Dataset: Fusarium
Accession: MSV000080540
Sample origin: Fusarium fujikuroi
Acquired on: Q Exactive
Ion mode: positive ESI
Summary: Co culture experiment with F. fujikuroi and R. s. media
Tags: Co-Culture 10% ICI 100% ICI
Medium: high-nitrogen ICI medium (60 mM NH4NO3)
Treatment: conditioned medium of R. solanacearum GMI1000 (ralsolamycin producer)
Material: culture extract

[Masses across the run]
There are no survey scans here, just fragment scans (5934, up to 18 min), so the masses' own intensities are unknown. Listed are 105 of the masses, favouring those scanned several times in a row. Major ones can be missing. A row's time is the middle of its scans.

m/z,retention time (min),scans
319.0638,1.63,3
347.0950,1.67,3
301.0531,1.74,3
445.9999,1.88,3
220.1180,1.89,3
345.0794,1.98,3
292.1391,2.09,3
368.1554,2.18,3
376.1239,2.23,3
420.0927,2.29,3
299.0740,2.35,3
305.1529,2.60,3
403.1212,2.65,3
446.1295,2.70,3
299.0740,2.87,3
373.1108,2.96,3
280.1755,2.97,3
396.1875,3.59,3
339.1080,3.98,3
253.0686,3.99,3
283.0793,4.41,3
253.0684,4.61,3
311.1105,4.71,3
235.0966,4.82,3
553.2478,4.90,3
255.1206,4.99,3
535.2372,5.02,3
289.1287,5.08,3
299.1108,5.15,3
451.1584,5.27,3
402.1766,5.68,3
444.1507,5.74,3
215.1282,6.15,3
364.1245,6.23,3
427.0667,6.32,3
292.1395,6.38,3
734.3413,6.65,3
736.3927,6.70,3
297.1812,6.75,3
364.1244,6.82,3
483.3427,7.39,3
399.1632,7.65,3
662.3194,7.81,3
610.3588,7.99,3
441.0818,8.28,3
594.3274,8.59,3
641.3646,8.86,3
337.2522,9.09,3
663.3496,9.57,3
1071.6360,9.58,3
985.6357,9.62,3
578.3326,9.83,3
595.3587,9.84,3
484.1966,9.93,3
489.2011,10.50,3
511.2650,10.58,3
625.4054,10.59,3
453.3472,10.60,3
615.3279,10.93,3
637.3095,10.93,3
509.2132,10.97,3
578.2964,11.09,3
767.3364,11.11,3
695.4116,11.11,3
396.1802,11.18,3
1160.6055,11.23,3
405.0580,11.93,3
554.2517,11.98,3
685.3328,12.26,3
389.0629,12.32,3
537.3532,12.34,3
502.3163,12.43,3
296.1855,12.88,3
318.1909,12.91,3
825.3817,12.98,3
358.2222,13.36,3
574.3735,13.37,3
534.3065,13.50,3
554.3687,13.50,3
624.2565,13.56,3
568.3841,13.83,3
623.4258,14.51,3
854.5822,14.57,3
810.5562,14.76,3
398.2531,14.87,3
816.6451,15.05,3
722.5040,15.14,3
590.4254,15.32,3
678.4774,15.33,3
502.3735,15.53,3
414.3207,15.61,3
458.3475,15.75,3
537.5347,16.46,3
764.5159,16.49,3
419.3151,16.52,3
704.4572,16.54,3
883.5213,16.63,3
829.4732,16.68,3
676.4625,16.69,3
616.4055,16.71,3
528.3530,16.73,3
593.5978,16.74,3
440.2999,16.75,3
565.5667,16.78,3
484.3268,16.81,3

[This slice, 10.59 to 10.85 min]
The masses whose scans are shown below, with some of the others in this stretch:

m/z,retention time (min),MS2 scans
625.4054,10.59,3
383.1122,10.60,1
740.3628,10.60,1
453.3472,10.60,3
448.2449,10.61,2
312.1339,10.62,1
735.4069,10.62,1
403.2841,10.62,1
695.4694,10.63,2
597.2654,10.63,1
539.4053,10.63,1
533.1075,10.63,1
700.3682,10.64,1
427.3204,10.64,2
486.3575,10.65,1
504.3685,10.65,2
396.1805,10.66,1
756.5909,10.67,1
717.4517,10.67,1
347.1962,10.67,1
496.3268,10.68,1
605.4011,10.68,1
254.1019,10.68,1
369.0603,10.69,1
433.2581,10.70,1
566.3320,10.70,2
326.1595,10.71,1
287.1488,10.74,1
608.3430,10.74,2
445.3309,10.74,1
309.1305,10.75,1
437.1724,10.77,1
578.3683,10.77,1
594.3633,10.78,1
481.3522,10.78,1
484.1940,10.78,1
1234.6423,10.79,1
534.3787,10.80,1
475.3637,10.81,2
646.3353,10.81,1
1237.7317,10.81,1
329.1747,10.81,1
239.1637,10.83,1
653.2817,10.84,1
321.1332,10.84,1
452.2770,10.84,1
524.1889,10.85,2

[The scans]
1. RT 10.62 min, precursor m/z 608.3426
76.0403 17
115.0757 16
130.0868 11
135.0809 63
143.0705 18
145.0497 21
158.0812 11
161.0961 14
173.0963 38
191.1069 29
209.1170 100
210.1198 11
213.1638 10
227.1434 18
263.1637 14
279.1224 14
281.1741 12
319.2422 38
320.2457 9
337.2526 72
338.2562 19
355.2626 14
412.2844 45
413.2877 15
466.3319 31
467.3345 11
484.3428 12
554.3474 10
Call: Small ions: 135.0809 C9H11O+, 130.0868 C6H12NO2+, 115.0757 C6H11O2+, 76.0403 C2H6NO2+.

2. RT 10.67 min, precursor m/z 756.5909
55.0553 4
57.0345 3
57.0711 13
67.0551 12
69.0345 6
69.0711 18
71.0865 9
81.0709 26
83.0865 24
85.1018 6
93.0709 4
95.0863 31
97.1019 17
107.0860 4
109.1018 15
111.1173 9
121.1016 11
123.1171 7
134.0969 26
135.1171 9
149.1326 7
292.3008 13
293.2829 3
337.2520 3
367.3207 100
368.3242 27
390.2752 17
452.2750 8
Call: Assigned product ions: 367.3207 C23H43O3+, 134.0969 C9H12N+, 95.0863 C7H11+, 81.0709 C6H9+. C43H83NO7P+; most likely C43H82NO7P as [M+H]+. No structure assigned. Likely class: Glycerophospholipids.

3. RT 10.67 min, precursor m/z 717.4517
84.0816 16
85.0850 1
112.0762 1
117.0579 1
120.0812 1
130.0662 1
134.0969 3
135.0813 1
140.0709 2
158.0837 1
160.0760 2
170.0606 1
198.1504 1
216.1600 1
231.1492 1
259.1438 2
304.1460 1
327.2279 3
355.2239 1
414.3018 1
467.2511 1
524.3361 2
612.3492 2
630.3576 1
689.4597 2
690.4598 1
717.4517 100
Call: Small ions: 140.0709 C7H10NO2+, 134.0969 C9H12N+, 120.0812 C8H10N+, 112.0762 C6H10NO+, 84.0816 C5H10N+. Often a marker: 84.0816 (lysine or pipecolate immonium); isomers are possible.

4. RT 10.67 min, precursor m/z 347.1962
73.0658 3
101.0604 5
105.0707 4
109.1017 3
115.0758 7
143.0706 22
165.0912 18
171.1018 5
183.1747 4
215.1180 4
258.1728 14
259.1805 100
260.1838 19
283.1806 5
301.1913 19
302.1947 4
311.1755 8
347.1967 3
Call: C19H27N2O4+; most likely C19H26N2O4 as [M+H]+. No structure assigned.

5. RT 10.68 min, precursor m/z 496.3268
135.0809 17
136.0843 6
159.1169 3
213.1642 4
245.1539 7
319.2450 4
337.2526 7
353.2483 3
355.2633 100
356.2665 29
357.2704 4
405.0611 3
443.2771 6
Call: Fragments: 355.2633 C24H35O2+, 135.0809 C9H11O+. Tentatively CC(=O)C(=O)OC1CCC2(C)C(C1)CC(O)C1C2CC(O)C2(C)C(C(C)CCC(=O)O)CCC12 or a related isomer (C27H42O7, [M+NH4]+). Likely class: Steroids and steroid derivatives.
Structure candidates for C27H42O7 [M+NH4]+, most likely first:
CC(=O)C(=O)OC1CCC2(C)C(C1)CC(O)C1C2CC(O)C2(C)C(C(C)CCC(=O)O)CCC12 (36%)
COC(=O)CCC(C)C1CCC2C3C(OC=O)CC4CC(O)CCC4(C)C3CC(OC=O)C12C (3%)
something else (61%)

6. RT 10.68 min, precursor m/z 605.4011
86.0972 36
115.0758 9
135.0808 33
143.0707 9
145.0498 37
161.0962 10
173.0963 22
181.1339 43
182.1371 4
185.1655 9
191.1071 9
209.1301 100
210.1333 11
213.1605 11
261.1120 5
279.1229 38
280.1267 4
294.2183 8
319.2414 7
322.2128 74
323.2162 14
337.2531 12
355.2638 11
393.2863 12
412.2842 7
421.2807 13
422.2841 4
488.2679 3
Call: Small ions: 135.0808 C9H11O+, 115.0758 C6H11O2+, 86.0972 C5H12N+. Often a marker: 86.0972 (leucine or isoleucine immonium); isomers are possible.

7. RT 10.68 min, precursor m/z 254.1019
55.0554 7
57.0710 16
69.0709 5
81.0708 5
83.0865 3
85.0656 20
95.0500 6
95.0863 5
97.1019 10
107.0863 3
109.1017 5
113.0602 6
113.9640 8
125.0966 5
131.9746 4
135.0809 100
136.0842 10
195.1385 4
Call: Small ions: 135.0809 C9H11O+, 113.0602 C6H9O2+, 97.1019 C7H13+, 95.0500 C6H7O+, 85.0656 C5H9O+. Ranked ion formulas (unconfirmed): C12H16NO5+ 0.49.

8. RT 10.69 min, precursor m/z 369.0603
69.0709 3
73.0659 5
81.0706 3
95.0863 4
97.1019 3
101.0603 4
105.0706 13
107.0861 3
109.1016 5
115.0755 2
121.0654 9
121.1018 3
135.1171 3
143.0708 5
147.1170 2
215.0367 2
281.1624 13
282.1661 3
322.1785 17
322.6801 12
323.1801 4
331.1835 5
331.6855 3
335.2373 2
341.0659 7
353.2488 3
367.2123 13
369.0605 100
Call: Losses from the precursor: CO to 341.0659. Small ions: 121.0654 C8H9O+, 109.1016 C8H13+, 105.0706 C8H9+, 101.0603 C5H9O2+, 95.0863 C7H11+.

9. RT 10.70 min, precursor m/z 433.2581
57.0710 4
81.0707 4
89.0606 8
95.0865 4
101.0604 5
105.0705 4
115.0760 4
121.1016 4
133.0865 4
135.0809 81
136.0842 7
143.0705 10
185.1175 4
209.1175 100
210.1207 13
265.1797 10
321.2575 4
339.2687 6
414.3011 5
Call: Assigned product ions: 265.1797 C16H25O3+, 209.1175 C12H17O3+, 135.0809 C9H11O+, 101.0604 C5H9O2+. C25H37O6+; most likely C25H36O6 as [M+H]+. No structure assigned. Likely class: Benzene and substituted derivatives.
Structure candidates for C25H36O6 [M+H]+, most likely first:
CCCCOCC(O)COc1ccc(C(C)(C)c2ccc(OCC(O)CO)cc2)cc1 (51%)
CC(C)COCC(O)COc1ccc(C(C)(C)c2ccc(OCC(O)CO)cc2)cc1 (in silico) (3%)
something else (46%)

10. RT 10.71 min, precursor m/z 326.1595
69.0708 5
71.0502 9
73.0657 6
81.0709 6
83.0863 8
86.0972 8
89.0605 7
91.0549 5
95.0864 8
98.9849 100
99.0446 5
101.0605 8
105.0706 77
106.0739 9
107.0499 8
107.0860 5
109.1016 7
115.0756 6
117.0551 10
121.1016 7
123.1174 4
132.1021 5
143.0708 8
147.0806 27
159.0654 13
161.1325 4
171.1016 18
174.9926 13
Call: Fragments: 171.1016 C9H15O3+, 159.0654 C7H11O4+, 147.0806 C10H11O+, 117.0551 C5H9O3+, 105.0706 C8H9+, 71.0502 C4H7O+. C16H24NO6+; most likely C16H20O6 as [M+NH4]+. No structure assigned.

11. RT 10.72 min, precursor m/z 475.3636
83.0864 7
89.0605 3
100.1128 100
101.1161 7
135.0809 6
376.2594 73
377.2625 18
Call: Small ions: 135.0809 C9H11O+, 100.1128 C6H14N+, 83.0864 C6H11+. Ranked ion formulas (unconfirmed): C27H47N4O3+ 0.20.

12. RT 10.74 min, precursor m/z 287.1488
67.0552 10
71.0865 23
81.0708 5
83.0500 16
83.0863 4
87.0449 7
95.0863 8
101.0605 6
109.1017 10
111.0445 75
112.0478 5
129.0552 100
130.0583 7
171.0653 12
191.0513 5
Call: Fragment formulas: 129.0552 C6H9O3+, 111.0445 C6H7O2+, 71.0865 C5H11+. C14H23O6+; most likely C14H22O6 as [M+H]+. No structure assigned.

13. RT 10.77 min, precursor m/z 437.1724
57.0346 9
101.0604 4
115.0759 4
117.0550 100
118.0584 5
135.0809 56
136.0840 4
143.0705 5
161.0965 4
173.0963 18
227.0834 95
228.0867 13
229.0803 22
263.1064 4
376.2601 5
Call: Peaks explained: 227.0834 C12H16ClO2+, 135.0809 C9H11O+, 117.0550 C5H9O3+. C23H30ClO6+; most likely C23H29ClO6 as [M+H]+. No structure assigned. Likely class: Benzene and substituted derivatives.
Structure candidates for C23H29ClO6 [M+H]+, most likely first:
CC(=O)OC(CO)COc1ccc(C(C)(C)c2ccc(OCC(O)CCl)cc2)cc1 (9%)
CC(=O)OCC(O)COc1ccc(C(C)(C)c2ccc(OCC(O)CCl)cc2)cc1 (in silico) (7%)
something else (84%)

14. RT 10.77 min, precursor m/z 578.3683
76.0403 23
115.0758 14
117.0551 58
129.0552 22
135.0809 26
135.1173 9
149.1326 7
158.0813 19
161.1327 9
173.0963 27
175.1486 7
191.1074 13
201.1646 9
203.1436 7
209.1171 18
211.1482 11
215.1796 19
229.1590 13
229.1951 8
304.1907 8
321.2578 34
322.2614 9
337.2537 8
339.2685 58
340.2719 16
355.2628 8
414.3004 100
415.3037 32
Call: Assigned product ions: 414.3004 C26H40NO3+, 117.0551 C5H9O3+. C32H52NO8+; most likely C32H51NO8 as [M+H]+. No structure assigned. Likely class: Steroids and steroid derivatives.

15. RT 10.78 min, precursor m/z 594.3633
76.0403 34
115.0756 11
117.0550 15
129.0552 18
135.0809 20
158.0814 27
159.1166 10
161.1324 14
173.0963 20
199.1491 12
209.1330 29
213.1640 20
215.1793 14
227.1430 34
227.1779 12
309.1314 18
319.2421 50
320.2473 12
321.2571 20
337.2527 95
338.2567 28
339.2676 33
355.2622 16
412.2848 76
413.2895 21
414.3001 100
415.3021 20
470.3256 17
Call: Losses from the precursor: C6H12O6 to 414.3001. Fragments: 414.3001 C26H40NO3+, 412.2848 C26H38NO3+, 337.2527 C24H33O+, 319.2421 C24H31+, 227.1430 C16H19O+, 76.0403 C2H6NO2+. C32H52NO9+; most likely C32H51NO9 as [M+H]+. No structure assigned.

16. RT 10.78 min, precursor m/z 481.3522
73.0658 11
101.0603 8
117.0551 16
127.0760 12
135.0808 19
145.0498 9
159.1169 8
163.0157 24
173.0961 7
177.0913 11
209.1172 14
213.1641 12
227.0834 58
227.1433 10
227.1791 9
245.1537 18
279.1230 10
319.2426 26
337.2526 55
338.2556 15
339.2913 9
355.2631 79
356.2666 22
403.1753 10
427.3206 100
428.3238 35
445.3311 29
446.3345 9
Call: Fragments: 445.3311 C28H45O4+, 427.3206 C28H43O3+, 245.1537 C16H21O2+, 209.1172 C12H17O3+, 135.0808 C9H11O+, 117.0551 C5H9O3+. C28H49O6+; most likely C28H48O6 as [M+H]+. No structure assigned.

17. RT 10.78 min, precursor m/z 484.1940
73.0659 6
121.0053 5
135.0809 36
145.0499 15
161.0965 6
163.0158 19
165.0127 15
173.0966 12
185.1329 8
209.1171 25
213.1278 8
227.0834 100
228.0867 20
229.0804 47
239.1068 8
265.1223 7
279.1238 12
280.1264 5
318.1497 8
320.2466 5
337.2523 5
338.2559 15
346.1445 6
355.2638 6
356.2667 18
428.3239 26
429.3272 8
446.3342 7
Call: Assigned product ions: 279.1238 C15H19O5+, 213.1278 C15H17O+, 209.1171 C12H17O3+, 173.0966 C12H13O+, 145.0499 C6H9O4+, 135.0809 C9H11O+. C26H30NO8+; most likely C26H29NO8 as [M+H]+. No structure assigned.

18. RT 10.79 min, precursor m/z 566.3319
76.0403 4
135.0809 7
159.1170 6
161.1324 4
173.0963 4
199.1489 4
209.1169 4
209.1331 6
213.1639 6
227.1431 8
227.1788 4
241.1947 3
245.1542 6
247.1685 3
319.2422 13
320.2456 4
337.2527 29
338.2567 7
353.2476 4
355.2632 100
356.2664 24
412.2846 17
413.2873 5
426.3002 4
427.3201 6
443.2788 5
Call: Assigned ions: 412.2846 C26H38NO3+, 355.2632 C24H35O2+, 337.2527 C24H33O+, 245.1542 C16H21O2+, 227.1431 C16H19O+, 135.0809 C9H11O+. Tentatively CC(CCC(=O)NCC(=O)O)C1CCC2C3C(O)CC4CC(OC(=O)CCC(=O)O)CCC4(C)C3CC(O)C12C or a related isomer (C30H47NO9, [M+H]+). Likely class: Steroids and steroid derivatives.
Structure candidates for C30H47NO9 [M+H]+, most likely first:
CC(CCC(=O)NCC(=O)O)C1CCC2C3C(O)CC4CC(OC(=O)CCC(=O)O)CCC4(C)C3CC(O)C12C (35%)
something else (65%)

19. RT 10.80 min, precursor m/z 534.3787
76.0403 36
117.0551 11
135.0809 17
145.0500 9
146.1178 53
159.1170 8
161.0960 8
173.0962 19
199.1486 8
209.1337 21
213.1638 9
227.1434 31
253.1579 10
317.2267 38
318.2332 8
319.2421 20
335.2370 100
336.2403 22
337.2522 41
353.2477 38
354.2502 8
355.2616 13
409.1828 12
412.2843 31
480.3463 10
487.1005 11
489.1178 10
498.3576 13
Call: Small ions: 159.1170 C12H15+, 146.1178 C7H16NO2+, 135.0809 C9H11O+, 117.0551 C5H9O3+.

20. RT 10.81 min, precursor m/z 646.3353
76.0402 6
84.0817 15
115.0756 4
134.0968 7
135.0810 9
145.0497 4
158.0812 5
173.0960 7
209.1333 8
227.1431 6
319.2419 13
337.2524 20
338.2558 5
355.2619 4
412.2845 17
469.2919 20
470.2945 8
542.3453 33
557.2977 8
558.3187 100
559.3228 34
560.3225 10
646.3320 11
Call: Best ion formula, uncertain: C33H53KNO9+. This ion alone may not settle the call.

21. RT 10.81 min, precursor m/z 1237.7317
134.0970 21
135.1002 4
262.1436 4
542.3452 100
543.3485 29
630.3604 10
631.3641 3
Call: Best ion formula, uncertain: C66H106N2NaO18+. This ion alone may not settle the call. Much of the strong signal is not assigned to this ion.

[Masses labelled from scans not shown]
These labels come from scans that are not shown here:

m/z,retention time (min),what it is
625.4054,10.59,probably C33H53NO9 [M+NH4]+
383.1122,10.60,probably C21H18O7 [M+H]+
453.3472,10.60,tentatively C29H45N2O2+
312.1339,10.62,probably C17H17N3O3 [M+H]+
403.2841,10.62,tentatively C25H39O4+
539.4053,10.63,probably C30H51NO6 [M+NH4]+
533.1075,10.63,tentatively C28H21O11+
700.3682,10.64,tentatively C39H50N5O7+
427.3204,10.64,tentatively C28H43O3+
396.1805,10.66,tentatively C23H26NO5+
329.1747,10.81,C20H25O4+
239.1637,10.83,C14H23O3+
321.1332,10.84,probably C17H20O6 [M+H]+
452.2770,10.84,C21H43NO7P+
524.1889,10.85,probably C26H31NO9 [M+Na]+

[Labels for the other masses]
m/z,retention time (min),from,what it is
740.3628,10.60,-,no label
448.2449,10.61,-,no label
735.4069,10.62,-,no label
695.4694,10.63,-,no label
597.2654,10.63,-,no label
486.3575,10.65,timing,probably [M+H-2H2O]+ of the molecule that gives 539.4053 (C30H51NO6)
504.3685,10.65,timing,probably [M+H-H2O]+ of the molecule that gives 539.4053 (C30H51NO6)
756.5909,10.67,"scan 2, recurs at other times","probably C43H82NO7P [M+H]+ (perhaps background, or a peak's tail)"
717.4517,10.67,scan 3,no label
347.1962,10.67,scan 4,probably C19H26N2O4 [M+H]+
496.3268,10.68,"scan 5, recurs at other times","tentatively CC(=O)C(=O)OC1CCC2(C)C(C1)CC(O)C1C2CC(O)C2(C)C(C(C)CCC(=O)O)CCC12 or an isomer, C27H42O7 [M+NH4]+ (perhaps background, or a peak's tail)"
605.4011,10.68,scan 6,no label
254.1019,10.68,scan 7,no label
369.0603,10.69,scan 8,no label
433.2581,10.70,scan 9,probably C25H36O6 [M+H]+
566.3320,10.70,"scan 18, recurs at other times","tentatively CC(CCC(=O)NCC(=O)O)C1CCC2C3C(O)CC4CC(OC(=O)CCC(=O)O)CCC4(C)C3CC(O)C12C or an isomer, C30H47NO9 [M+H]+ (perhaps background, or a peak's tail)"
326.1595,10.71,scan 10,probably C16H20O6 [M+NH4]+
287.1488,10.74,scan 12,probably C14H22O6 [M+H]+
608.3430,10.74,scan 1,no label
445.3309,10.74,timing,probably [M+H-2H2O]+ of the molecule that gives 481.3522 (C28H48O6)
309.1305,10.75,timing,probably [M+Na]+ of the molecule that gives 287.1488 (C14H22O6)
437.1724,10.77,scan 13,probably C23H29ClO6 [M+H]+
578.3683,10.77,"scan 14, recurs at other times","probably C32H51NO8 [M+H]+ (perhaps background, or a peak's tail)"
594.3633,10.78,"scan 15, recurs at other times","probably C32H51NO9 [M+H]+ (perhaps background, or a peak's tail)"
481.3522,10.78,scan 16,probably C28H48O6 [M+H]+
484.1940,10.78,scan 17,probably C26H29NO8 [M+H]+
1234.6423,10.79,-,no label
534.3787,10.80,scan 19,no label
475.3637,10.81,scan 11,no label
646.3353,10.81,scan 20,tentatively C33H53KNO9+
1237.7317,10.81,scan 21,tentatively C66H106N2NaO18+ (the spectrum may be mixed)
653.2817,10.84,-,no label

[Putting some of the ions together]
- At 10.63 min, 3 masses probably come from one molecule, C30H51NO6: 539.4053 [M+NH4]+, 504.3685 [M+H-H2O]+ and 486.3575 [M+H-2H2O]+.
- At 10.74 min, 2 masses probably come from one molecule, C14H22O6: 287.1488 [M+H]+ and 309.1305 [M+Na]+.
- At 10.78 min, 2 masses probably come from one molecule, C28H48O6: 481.3522 [M+H]+ and 445.3309 [M+H-2H2O]+.